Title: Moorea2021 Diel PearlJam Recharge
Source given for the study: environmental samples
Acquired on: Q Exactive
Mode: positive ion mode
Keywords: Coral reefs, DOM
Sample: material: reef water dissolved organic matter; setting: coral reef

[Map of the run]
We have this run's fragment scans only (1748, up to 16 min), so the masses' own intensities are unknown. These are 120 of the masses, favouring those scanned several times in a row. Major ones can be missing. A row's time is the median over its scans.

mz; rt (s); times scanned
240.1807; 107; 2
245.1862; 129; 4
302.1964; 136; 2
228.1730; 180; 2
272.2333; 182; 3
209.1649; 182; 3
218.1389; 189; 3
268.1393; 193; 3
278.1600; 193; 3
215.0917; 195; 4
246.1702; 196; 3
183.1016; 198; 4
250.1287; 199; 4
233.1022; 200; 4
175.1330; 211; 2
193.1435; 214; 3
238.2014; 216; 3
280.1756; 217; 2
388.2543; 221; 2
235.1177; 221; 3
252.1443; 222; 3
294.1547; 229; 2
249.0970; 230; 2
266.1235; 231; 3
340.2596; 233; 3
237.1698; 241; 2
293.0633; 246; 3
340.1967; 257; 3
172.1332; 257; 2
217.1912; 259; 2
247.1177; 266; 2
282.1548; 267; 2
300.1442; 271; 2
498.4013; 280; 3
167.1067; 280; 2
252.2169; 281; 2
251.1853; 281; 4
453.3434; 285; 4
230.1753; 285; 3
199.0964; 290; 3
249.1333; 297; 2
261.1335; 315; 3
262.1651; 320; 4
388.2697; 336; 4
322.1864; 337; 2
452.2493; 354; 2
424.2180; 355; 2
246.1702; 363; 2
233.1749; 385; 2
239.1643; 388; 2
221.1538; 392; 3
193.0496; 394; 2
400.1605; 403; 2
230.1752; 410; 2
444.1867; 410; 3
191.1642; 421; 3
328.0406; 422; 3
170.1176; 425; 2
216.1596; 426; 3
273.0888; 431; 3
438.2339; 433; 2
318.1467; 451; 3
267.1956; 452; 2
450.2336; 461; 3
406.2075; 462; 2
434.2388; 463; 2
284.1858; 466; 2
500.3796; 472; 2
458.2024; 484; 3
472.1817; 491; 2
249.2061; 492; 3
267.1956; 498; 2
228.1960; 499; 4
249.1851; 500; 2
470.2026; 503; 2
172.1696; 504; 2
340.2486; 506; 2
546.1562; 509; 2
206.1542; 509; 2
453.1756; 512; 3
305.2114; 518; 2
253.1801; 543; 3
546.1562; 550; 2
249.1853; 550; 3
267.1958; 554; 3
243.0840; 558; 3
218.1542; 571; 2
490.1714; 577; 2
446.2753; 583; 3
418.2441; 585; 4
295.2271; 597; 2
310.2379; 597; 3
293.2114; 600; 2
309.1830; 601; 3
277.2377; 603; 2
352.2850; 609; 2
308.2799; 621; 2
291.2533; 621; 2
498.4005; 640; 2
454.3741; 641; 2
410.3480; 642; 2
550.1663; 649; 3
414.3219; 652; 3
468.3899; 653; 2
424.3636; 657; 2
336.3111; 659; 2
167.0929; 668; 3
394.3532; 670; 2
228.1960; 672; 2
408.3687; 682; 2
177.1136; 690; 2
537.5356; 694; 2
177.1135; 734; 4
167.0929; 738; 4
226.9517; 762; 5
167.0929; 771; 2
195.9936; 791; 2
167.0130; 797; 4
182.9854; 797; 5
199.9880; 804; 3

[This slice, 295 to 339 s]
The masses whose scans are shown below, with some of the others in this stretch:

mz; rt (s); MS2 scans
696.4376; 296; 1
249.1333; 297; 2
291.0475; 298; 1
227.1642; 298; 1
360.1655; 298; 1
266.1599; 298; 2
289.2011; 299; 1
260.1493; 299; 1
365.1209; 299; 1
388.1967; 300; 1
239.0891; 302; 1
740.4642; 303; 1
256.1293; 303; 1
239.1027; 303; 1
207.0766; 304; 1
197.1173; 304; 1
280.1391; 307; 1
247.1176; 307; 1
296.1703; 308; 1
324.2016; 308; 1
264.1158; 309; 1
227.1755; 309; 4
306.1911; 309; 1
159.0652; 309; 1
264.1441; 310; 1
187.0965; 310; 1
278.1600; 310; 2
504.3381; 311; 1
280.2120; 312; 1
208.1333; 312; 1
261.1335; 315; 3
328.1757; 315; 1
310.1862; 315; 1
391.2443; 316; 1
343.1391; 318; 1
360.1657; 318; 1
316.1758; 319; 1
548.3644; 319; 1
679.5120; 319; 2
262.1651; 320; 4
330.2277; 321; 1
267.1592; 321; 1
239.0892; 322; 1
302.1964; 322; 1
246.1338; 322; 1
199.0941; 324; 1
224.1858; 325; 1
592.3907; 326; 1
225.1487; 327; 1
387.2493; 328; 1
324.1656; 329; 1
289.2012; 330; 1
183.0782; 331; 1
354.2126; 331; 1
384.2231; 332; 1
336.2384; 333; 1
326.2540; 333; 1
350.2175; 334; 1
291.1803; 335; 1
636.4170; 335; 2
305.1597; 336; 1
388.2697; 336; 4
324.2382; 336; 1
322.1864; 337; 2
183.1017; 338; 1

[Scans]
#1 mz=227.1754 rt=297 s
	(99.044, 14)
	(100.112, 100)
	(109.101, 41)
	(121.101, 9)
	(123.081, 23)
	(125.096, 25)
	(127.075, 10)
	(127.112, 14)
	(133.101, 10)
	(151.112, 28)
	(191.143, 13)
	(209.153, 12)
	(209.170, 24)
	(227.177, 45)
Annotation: Ion C12H23N2O2+, likely [M+H]+ of C12H22N2O2; structure open. Confidence 0.84.
Fragment ions: m/z 227.177 C12H23N2O2+ (precursor); m/z 151.112 C10H15O+; m/z 133.101 C10H13+; m/z 127.112 C8H15O+; m/z 127.075 C7H11O2+; m/z 125.096 C8H13O+; m/z 123.081 C8H11O+; m/z 121.101 C9H13+; m/z 109.101 C8H13+; m/z 100.112 C6H14N+; m/z 99.044 C5H7O2+

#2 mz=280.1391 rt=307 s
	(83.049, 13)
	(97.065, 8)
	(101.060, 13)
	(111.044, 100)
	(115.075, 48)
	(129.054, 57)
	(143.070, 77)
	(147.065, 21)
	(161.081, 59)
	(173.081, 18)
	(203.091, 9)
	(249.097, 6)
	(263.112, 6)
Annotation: The ion is C11H22NO7+. Confidence 0.99.
Fragment ions: m/z 263.112 C11H19O7+; m/z 249.097 C10H17O7+; m/z 203.091 C9H15O5+; m/z 173.081 C8H13O4+; m/z 161.081 C7H13O4+; m/z 147.065 C6H11O4+; m/z 143.070 C7H11O3+; m/z 129.054 C6H9O3+; m/z 115.075 C6H11O2+; m/z 111.044 C6H7O2+; m/z 101.060 C5H9O2+; m/z 97.065 C6H9O+; m/z 83.049 C5H7O+

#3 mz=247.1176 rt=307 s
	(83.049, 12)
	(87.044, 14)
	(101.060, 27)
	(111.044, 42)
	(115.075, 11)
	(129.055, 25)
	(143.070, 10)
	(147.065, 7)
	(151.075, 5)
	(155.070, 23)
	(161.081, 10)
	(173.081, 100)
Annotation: Ion formula probably C11H19O6+. Confidence 0.64.
Fragment ions: m/z 173.081 C8H13O4+; m/z 161.081 C7H13O4+; m/z 155.070 C8H11O3+; m/z 151.075 C9H11O2+; m/z 147.065 C6H11O4+; m/z 143.070 C7H11O3+; m/z 129.055 C6H9O3+; m/z 115.075 C6H11O2+; m/z 111.044 C6H7O2+; m/z 101.060 C5H9O2+; m/z 87.044 C4H7O2+; m/z 83.049 C5H7O+

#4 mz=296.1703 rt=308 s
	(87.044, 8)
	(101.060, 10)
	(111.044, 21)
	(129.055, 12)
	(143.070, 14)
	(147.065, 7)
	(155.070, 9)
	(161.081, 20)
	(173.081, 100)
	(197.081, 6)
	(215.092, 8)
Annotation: Ion formula probably C12H26NO7+. Some main peaks are unassigned, so the spectrum may be mixed.

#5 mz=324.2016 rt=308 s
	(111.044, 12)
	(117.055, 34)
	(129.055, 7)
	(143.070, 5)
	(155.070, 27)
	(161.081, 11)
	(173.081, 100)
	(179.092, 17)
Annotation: Ion formula probably C14H30NO7+. Confidence 0.64.
Fragment ions: m/z 179.092 C7H15O5+; m/z 173.081 C8H13O4+; m/z 161.081 C7H13O4+; m/z 155.070 C8H11O3+; m/z 143.070 C7H11O3+; m/z 129.055 C6H9O3+; m/z 117.055 C5H9O3+; m/z 111.044 C6H7O2+

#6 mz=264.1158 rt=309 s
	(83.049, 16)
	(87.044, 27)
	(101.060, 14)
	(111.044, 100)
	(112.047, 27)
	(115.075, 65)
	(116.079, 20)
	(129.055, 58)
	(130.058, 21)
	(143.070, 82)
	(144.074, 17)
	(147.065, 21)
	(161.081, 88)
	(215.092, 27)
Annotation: Small ions: 83.049 C5H7O+.

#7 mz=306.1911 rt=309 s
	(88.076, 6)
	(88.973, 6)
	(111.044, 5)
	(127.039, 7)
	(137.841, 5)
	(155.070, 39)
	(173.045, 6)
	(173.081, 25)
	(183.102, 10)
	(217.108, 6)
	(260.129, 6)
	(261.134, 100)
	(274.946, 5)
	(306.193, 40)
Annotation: Ion formula probably C14H28NO6+. Confidence 0.63.
Fragment ions: m/z 306.193 C14H28NO6+ (precursor); m/z 261.134 C12H21O6+; m/z 217.108 C10H17O5+; m/z 173.081 C8H13O4+; m/z 155.070 C8H11O3+; m/z 127.039 C6H7O3+; m/z 111.044 C6H7O2+

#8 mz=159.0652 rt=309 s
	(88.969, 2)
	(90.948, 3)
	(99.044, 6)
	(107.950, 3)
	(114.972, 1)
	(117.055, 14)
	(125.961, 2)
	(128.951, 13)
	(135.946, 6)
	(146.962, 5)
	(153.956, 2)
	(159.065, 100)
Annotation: Ion formula probably C7H11O4+. This scan alone may not settle the call.

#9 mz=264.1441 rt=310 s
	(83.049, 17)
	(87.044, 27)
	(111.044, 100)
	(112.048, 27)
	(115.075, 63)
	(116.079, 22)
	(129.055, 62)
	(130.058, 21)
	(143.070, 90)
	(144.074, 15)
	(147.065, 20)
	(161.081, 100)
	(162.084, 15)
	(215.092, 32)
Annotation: Ion C11H22NO6+, likely [M+NH4]+ of C11H18O6; structure open. Confidence 0.95.
Fragment ions: m/z 215.092 C10H15O5+; m/z 161.081 C7H13O4+; m/z 147.065 C6H11O4+; m/z 143.070 C7H11O3+; m/z 129.055 C6H9O3+; m/z 115.075 C6H11O2+; m/z 111.044 C6H7O2+; m/z 87.044 C4H7O2+; m/z 83.049 C5H7O+

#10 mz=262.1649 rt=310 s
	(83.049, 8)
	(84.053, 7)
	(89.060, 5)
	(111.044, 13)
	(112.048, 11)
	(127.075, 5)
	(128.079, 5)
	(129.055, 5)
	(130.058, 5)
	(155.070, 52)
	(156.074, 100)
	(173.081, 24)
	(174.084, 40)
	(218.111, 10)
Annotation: The ion is C12H24NO5+. This scan alone may not settle the call. Some main peaks are unassigned, so the spectrum may be mixed.

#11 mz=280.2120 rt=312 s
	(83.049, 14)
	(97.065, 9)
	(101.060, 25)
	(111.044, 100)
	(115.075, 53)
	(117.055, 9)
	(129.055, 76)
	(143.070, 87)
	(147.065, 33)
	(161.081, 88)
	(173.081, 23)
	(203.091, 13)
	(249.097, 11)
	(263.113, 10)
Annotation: Ion C13H30NO5+, likely [M+NH4]+ of C13H26O5; structure open. This scan alone may not settle the call. Confidence 0.70.
Fragment ions: m/z 147.065 C6H11O4+; m/z 143.070 C7H11O3+; m/z 129.055 C6H9O3+; m/z 117.055 C5H9O3+; m/z 115.075 C6H11O2+; m/z 111.044 C6H7O2+; m/z 101.060 C5H9O2+; m/z 97.065 C6H9O+; m/z 83.049 C5H7O+

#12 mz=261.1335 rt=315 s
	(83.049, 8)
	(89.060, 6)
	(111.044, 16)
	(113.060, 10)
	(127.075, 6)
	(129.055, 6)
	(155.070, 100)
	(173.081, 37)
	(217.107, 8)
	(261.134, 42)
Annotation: Reads as magnesium adduct ion (MgC12H19N3O2+). Confidence 0.65.

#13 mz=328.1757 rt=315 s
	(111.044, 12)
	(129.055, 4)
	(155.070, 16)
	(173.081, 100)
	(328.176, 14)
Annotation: The ion is C16H26NO6+. Confidence 0.98.
Fragment ions: m/z 328.176 C16H26NO6+ (precursor); m/z 173.081 C8H13O4+; m/z 155.070 C8H11O3+; m/z 129.055 C6H9O3+; m/z 111.044 C6H7O2+

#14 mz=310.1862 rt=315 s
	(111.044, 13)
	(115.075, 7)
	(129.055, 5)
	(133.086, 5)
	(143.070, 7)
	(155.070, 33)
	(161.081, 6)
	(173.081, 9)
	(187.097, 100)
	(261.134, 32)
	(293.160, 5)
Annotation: Ion C13H28NO7+, likely [M+NH4]+ of C13H24O7; structure open. Some main peaks are unassigned, so the spectrum may be mixed.

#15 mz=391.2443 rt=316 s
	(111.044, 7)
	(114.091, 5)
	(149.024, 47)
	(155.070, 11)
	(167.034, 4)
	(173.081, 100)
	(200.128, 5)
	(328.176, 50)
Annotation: Ion formula probably C18H35N2O7+. This ion alone may not settle the call. Confidence 0.72.
Fragment ions: m/z 328.176 C16H26NO6+; m/z 200.128 C10H18NO3+; m/z 173.081 C8H13O4+; m/z 167.034 C8H7O4+; m/z 155.070 C8H11O3+; m/z 149.024 C8H5O3+; m/z 114.091 C6H12NO+; m/z 111.044 C6H7O2+

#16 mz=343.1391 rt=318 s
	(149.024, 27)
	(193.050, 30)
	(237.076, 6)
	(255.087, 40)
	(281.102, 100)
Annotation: Ion C16H23O8+, likely [M+H]+ of C16H22O8; structure open. Confidence 0.98.
Ranked candidates for C16H22O8 [M+H]+: bis[2-(2-hydroxyethoxy)ethyl] benzene-1,3-dicarboxylate, O=C(OCCOCCO)c1cccc(C(=O)OCCOCCO)c1, p=0.11; bis[2-(2-hydroxyethoxy)ethyl] benzene-1,4-dicarboxylate, O=C(OCCOCCO)c1ccc(C(=O)OCCOCCO)cc1, p=0.10; not listed, p=0.79
Fragment ions: m/z 281.102 C14H17O6+; m/z 255.087 C12H15O6+; m/z 237.076 C12H13O5+; m/z 193.050 C10H9O4+; m/z 149.024 C8H5O3+

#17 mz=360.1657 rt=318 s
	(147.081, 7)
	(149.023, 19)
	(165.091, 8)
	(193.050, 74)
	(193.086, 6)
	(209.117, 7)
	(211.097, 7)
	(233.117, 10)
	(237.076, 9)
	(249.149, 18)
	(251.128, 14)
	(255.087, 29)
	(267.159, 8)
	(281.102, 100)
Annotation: Comes out with scan 16, and together they fit one molecule, C16H22O8, as [M+H]+ there and [M+NH4]+ here. That would make the ion C16H26NO8+.
Ranked candidates for C16H22O8 [M+NH4]+: bis[2-(2-hydroxyethoxy)ethyl] benzene-1,4-dicarboxylate, O=C(OCCOCCO)c1ccc(C(=O)OCCOCCO)cc1, p=0.10; bis[2-(2-hydroxyethoxy)ethyl] benzene-1,3-dicarboxylate, O=C(OCCOCCO)c1cccc(C(=O)OCCOCCO)c1, p=0.09; not listed, p=0.81
Fragment ions: m/z 281.102 C14H17O6+; m/z 267.159 C15H23O4+; m/z 255.087 C12H15O6+; m/z 251.128 C14H19O4+; m/z 249.149 C15H21O3+; m/z 233.117 C14H17O3+; m/z 211.097 C11H15O4+; m/z 209.117 C12H17O3+; m/z 193.086 C11H13O3+; m/z 193.050 C10H9O4+; m/z 165.091 C10H13O2+; m/z 149.023 C8H5O3+; m/z 147.081 C10H11O+

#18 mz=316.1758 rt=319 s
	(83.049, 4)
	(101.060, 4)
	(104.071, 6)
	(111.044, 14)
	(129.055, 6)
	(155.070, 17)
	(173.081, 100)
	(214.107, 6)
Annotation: Ion formula probably C15H26NO6+. Confidence 0.82.
Fragment ions: m/z 214.107 C10H16NO4+; m/z 173.081 C8H13O4+; m/z 155.070 C8H11O3+; m/z 129.055 C6H9O3+; m/z 111.044 C6H7O2+; m/z 104.071 C4H10NO2+; m/z 101.060 C5H9O2+; m/z 83.049 C5H7O+

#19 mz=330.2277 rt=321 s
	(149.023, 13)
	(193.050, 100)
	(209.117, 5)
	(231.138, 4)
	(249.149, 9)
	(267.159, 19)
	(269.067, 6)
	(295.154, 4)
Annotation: Ion C17H32NO5+, likely [M+NH4]+ of C17H28O5; structure open. Some main peaks are unassigned, so the spectrum may be mixed.

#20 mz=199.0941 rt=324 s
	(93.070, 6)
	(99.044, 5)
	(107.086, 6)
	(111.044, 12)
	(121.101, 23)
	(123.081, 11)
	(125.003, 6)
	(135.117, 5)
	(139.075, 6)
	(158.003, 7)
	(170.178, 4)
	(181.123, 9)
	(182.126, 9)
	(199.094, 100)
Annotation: Ion formula probably C8H16NaO4+.

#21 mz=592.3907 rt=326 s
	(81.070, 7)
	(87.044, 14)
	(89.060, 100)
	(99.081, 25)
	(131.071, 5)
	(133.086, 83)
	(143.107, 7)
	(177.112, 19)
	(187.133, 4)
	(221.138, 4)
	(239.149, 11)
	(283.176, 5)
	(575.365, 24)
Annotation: Level 3: related to the [M+NH4]+ ion of dodecaethylene glycol, OCCOCCOCCOCCOCCOCCOCCOCCOCCOCCOCCOCCO, with +C2H4 (+28.0313 Da). (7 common, 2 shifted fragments) So [M+NH4]+ of C26H54O13. The formula is firmer than the structure.
Fragment ions: m/z 575.365 C26H55O13+; m/z 221.138 C10H21O5+; m/z 177.112 C8H17O4+; m/z 133.086 C6H13O3+; m/z 131.071 C6H11O3+; m/z 89.060 C4H9O2+; m/z 87.044 C4H7O2+

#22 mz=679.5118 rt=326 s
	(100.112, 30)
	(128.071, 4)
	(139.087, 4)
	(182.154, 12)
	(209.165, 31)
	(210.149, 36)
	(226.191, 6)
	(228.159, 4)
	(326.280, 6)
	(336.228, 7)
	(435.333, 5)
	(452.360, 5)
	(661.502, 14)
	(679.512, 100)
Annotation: Tentatively O=C1CCCCC(=O)NCCCCCCNC(=O)CCCCC(=O)NCCCCCCNC(=O)CCCCC(=O)NCCCCCCN1 or a related isomer (C36H66N6O6, [M+H]+). Confidence 0.51.
Ranked candidates for C36H66N6O6 [M+H]+: O=C1CCCCC(=O)NCCCCCCNC(=O)CCCCC(=O)NCCCCCCNC(=O)CCCCC(=O)NCCCCCCN1, p=0.35; not listed, p=0.65
Fragment ions: m/z 679.512 C36H67N6O6+ (precursor); m/z 661.502 C36H65N6O5+; m/z 452.360 C24H46N5O3+; m/z 435.333 C24H43N4O3+; m/z 336.228 C18H30N3O3+; m/z 326.280 C18H36N3O2+; m/z 228.159 C12H22NO3+; m/z 226.191 C12H24N3O+; m/z 210.149 C12H20NO2+; m/z 209.165 C12H21N2O+; m/z 182.154 C11H20NO+; m/z 139.087 C7H11N2O+; m/z 128.071 C6H10NO2+; m/z 100.112 C6H14N+

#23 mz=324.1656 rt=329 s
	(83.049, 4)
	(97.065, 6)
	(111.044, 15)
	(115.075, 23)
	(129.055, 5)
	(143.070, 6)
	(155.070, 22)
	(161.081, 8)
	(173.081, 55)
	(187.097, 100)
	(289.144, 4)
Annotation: Ion formula probably C13H26NO8+. Confidence 0.60.
Fragment ions: m/z 187.097 C9H15O4+; m/z 173.081 C8H13O4+; m/z 161.081 C7H13O4+; m/z 155.070 C8H11O3+; m/z 143.070 C7H11O3+; m/z 129.055 C6H9O3+; m/z 115.075 C6H11O2+; m/z 111.044 C6H7O2+; m/z 97.065 C6H9O+; m/z 83.049 C5H7O+

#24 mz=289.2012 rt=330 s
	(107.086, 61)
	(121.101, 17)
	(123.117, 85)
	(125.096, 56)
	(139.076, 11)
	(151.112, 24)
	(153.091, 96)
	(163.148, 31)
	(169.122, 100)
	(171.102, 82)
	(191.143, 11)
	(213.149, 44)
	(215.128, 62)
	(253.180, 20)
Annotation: Ion C15H29O5+, likely [M+H]+ of C15H28O5; structure open. Confidence 0.90.
Fragment ions: m/z 253.180 C15H25O3+; m/z 215.128 C11H19O4+; m/z 213.149 C12H21O3+; m/z 191.143 C13H19O+; m/z 171.102 C9H15O3+; m/z 169.122 C10H17O2+; m/z 163.148 C12H19+; m/z 153.091 C9H13O2+; m/z 151.112 C10H15O+; m/z 139.076 C8H11O2+; m/z 125.096 C8H13O+; m/z 123.117 C9H15+; m/z 121.101 C9H13+; m/z 107.086 C8H11+

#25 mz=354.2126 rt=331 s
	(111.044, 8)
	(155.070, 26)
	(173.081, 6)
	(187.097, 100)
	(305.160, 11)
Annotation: Ion C15H32NO8+, likely [M+NH4]+ of C15H28O8; structure open. Confidence 0.99.
Ranked candidates for C15H28O8 [M+NH4]+: COC(=O)CCCCC(=O)OCCOCCOCCOCCO (in silico), p=0.07; O=C(O)CCCCCC(=O)OCCOCCOCCOCCO (in silico), p=0.04; not listed, p=0.89
Fragment ions: m/z 305.160 C14H25O7+; m/z 187.097 C9H15O4+; m/z 173.081 C8H13O4+; m/z 155.070 C8H11O3+; m/z 111.044 C6H7O2+

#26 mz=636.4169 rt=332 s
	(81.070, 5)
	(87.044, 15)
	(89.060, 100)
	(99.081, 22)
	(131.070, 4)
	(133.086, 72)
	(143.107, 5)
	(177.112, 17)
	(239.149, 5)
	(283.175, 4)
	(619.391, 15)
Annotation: Level 3: related to the [M+NH4]+ ion of HO-PEG13-OH, OCCOCCOCCOCCOCCOCCOCCOCCOCCOCCOCCOCCOCCO, with +C2H4 (+28.0313 Da). 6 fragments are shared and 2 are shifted. That gives C28H58O14 ([M+NH4]+). Treat the relationship as a lead only.
Fragment ions: m/z 177.112 C8H17O4+; m/z 133.086 C6H13O3+; m/z 89.060 C4H9O2+; m/z 87.044 C4H7O2+

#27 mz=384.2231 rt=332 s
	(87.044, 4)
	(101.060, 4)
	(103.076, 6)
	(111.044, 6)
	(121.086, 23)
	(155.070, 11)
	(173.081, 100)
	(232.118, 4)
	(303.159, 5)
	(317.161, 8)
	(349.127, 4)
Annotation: Ion formula probably C16H34NO9+. Confidence 0.65.
Fragment ions: m/z 317.161 C15H25O7+; m/z 173.081 C8H13O4+; m/z 155.070 C8H11O3+; m/z 121.086 C5H13O3+; m/z 111.044 C6H7O2+; m/z 103.076 C5H11O2+; m/z 101.060 C5H9O2+; m/z 87.044 C4H7O2+

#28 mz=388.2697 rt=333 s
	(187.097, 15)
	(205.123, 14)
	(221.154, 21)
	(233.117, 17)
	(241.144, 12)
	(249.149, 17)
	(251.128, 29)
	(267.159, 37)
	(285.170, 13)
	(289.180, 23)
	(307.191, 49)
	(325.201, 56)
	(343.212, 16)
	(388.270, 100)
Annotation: Ion formula probably C20H38NO6+. Confidence 0.52.
Fragment ions: m/z 388.270 C20H38NO6+ (precursor); m/z 343.212 C18H31O6+; m/z 325.201 C18H29O5+; m/z 307.191 C18H27O4+; m/z 289.180 C18H25O3+; m/z 285.170 C15H25O5+; m/z 241.144 C13H21O4+; m/z 205.123 C13H17O2+; m/z 187.097 C9H15O4+

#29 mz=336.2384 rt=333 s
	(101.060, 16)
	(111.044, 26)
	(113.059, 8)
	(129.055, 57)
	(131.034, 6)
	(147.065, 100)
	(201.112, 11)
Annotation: Ion C16H34NO6+, likely [M+NH4]+ of C16H30O6; structure open. Confidence 0.91.
Fragment ions: m/z 147.065 C6H11O4+; m/z 131.034 C5H7O4+; m/z 129.055 C6H9O3+; m/z 113.059 C6H9O2+; m/z 111.044 C6H7O2+; m/z 101.060 C5H9O2+

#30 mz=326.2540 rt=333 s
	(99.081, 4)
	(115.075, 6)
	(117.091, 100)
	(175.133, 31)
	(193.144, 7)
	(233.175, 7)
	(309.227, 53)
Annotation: Tentatively PPG (5), CC(O)COC(C)COC(C)COC(C)COC(C)CO or a related isomer (C15H32O6, [M+NH4]+). Confidence 0.57. Likely class: Organooxygen compounds.
Ranked candidates for C15H32O6 [M+NH4]+: PPG (5), CC(O)COC(C)COC(C)COC(C)COC(C)CO, p=0.33; OCCCOCCCOCCCOCCCOCCCO, p=0.22; CC(O)COCC(C)OCC(C)OCC(C)OCC(C)O (in silico), p=0.06; CC(O)COC(C)COCC(C)OCC(C)OCC(C)O, p=0.04; CC(O)COCC(C)OC(C)COCC(C)OC(C)CO, p=0.03; not listed, p=0.32
Fragment ions: m/z 309.227 C15H33O6+; m/z 233.175 C12H25O4+; m/z 193.144 C9H21O4+; m/z 175.133 C9H19O3+; m/z 117.091 C6H13O2+; m/z 115.075 C6H11O2+; m/z 99.081 C6H11O+

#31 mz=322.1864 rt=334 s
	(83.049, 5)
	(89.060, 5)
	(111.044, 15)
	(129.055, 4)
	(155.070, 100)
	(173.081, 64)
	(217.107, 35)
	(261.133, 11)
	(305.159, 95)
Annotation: [M+NH4]+ of C14H24O7; best candidate, uncertain: 1,4,7,10,13-pentaoxacyclononadecane-14,19-dione, O=C1CCCCC(=O)OCCOCCOCCOCCO1. Confidence 0.53.
Ranked candidates for C14H24O7 [M+NH4]+: 1,4,7,10,13-pentaoxacyclononadecane-14,19-dione, O=C1CCCCC(=O)OCCOCCOCCOCCO1, p=0.53; not listed, p=0.47
Fragment ions: m/z 305.159 C14H25O7+; m/z 261.133 C12H21O6+; m/z 217.107 C10H17O5+; m/z 173.081 C8H13O4+; m/z 155.070 C8H11O3+; m/z 129.055 C6H9O3+; m/z 111.044 C6H7O2+; m/z 89.060 C4H9O2+; m/z 83.049 C5H7O+

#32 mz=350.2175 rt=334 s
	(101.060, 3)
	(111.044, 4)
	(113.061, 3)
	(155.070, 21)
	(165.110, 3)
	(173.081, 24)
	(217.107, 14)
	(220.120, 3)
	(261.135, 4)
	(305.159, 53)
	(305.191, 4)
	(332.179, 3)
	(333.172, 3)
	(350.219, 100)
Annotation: Candidate ion formulas, none certain: C16H32NO7+ 0.79. If C16H32NO7+: fragment formulas: 305.159 C14H25O7+, 261.135 C12H21O6+, 217.107 C10H17O5+, 173.081 C8H13O4+, 155.070 C8H11O3+, 113.061 C6H9O2+, 111.044 C6H7O2+, 101.060 C5H9O2+. Precursor loses C2H7N to 305.159.

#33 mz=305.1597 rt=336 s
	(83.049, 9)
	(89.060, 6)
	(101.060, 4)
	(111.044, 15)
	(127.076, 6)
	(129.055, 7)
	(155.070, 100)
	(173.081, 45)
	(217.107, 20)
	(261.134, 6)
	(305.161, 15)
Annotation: Appears at about the same time as scan 31, and the two masses fit one molecule, C14H24O7, as [M+NH4]+ there and [M+H]+ here. So this ion is probably C14H25O7+.
Fragment ions: m/z 305.161 C14H25O7+ (precursor); m/z 261.134 C12H21O6+; m/z 217.107 C10H17O5+; m/z 173.081 C8H13O4+; m/z 155.070 C8H11O3+; m/z 129.055 C6H9O3+; m/z 127.076 C7H11O2+; m/z 111.044 C6H7O2+; m/z 101.060 C5H9O2+; m/z 89.060 C4H9O2+; m/z 83.049 C5H7O+

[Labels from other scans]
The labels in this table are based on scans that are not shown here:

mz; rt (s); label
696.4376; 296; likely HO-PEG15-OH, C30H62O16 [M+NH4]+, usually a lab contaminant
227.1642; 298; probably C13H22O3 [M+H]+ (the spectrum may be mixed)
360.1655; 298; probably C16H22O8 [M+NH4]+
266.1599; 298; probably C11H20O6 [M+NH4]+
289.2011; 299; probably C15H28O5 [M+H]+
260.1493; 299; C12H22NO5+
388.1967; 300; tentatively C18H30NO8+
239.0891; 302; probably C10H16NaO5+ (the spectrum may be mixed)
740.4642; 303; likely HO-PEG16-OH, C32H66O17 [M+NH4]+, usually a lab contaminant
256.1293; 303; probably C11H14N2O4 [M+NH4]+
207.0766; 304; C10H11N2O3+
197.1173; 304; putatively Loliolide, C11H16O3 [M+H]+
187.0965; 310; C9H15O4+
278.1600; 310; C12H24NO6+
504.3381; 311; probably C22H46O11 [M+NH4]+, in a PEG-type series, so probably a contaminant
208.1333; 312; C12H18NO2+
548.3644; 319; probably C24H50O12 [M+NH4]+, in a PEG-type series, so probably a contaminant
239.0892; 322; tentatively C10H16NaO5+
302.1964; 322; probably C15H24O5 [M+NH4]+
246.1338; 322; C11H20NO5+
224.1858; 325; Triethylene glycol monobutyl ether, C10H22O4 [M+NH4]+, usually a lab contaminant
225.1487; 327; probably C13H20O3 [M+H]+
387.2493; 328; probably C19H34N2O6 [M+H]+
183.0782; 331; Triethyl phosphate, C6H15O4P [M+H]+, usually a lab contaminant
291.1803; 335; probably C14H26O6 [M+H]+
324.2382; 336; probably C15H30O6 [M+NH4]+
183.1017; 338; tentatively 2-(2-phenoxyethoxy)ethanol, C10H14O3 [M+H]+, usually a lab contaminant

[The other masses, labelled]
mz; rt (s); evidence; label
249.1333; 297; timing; probably [M+H]+ of the molecule that gives 266.1599 (C11H20O6)
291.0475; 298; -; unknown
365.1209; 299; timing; probably [M+Na]+ of the molecule that gives 360.1655 (C16H22O8)
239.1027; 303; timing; probably [M+H]+ of the molecule that gives 256.1293 (C11H14N2O4)
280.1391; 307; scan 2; C11H22NO7+
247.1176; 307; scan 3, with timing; probably [M+H]+ of the molecule that gives 264.1441 (C11H18O6)
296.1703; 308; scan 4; tentatively C12H26NO7+ (the spectrum may be mixed)
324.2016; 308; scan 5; tentatively C14H30NO7+
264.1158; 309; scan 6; unknown
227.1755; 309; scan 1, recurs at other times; probably C12H22N2O2 [M+H]+ (perhaps background, or a peak's tail)
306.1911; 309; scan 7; tentatively C14H28NO6+
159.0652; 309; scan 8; tentatively C7H11O4+
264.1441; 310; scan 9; probably C11H18O6 [M+NH4]+
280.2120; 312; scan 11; probably C13H26O5 [M+NH4]+
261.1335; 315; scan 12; probably a magnesium adduct ion
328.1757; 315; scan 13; C16H26NO6+
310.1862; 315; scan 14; probably C13H24O7 [M+NH4]+ (the spectrum may be mixed)
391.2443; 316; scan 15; tentatively C18H35N2O7+
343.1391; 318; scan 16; probably C16H22O8 [M+H]+
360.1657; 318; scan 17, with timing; probably [M+NH4]+ of the molecule that gives 343.1391 (C16H22O8)
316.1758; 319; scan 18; tentatively C15H26NO6+
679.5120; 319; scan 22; tentatively O=C1CCCCC(=O)NCCCCCCNC(=O)CCCCC(=O)NCCCCCCNC(=O)CCCCC(=O)NCCCCCCN1 or an isomer, C36H66N6O6 [M+H]+, usually a lab contaminant
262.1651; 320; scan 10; probably C12H24NO5+ (the spectrum may be mixed)
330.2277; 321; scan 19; probably C17H28O5 [M+NH4]+ (the spectrum may be mixed)
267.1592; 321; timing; probably [M+H-H2O]+ of the molecule that gives 302.1964 (C15H24O5)
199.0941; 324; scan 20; tentatively C8H16NaO4+
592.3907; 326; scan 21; probably C26H54O13 [M+NH4]+, in a PEG-type series, so probably a contaminant
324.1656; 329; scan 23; tentatively C13H26NO8+
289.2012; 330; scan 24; probably C15H28O5 [M+H]+
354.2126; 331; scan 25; probably C15H28O8 [M+NH4]+
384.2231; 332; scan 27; tentatively C16H34NO9+
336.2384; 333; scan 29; probably C16H30O6 [M+NH4]+
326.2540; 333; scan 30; tentatively PPG (5) or an isomer, C15H32O6 [M+NH4]+, usually a lab contaminant
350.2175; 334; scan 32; unknown
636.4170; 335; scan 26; probably C28H58O14 [M+NH4]+, in a PEG-type series, so probably a contaminant
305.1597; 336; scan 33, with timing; probably [M+H]+ of the molecule that gives 322.1864 (C14H24O7), usually a lab contaminant
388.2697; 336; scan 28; tentatively C20H38NO6+
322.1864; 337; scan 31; tentatively 1,4,7,10,13-pentaoxacyclononadecane-14,19-dione, C14H24O7 [M+NH4]+, usually a lab contaminant

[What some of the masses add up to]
- At 298 s, 2 masses probably come from one molecule, C16H22O8: 360.1655 [M+NH4]+ and 365.1209 [M+Na]+.
- At 298 s, 2 masses probably come from one molecule, C11H20O6: 266.1599 [M+NH4]+ and 249.1333 [M+H]+.
- At 303 s, 2 masses probably come from one molecule, C11H14N2O4: 256.1293 [M+NH4]+ and 239.1027 [M+H]+.
- At 310 s, 2 masses probably come from one molecule, C11H18O6: 264.1441 [M+NH4]+ and 247.1176 [M+H]+.
- At 318 s, 2 masses probably come from one molecule, C16H22O8: 343.1391 [M+H]+ and 360.1657 [M+NH4]+.
- At 322 s, 2 masses probably come from one molecule, C15H24O5: 302.1964 [M+NH4]+ and 267.1592 [M+H-H2O]+.
- At 337 s, 2 masses probably come from one molecule, tentatively 1,4,7,10,13-pentaoxacyclononadecane-14,19-dione (C14H24O7), usually a lab contaminant: 322.1864 [M+NH4]+ and 305.1597 [M+H]+.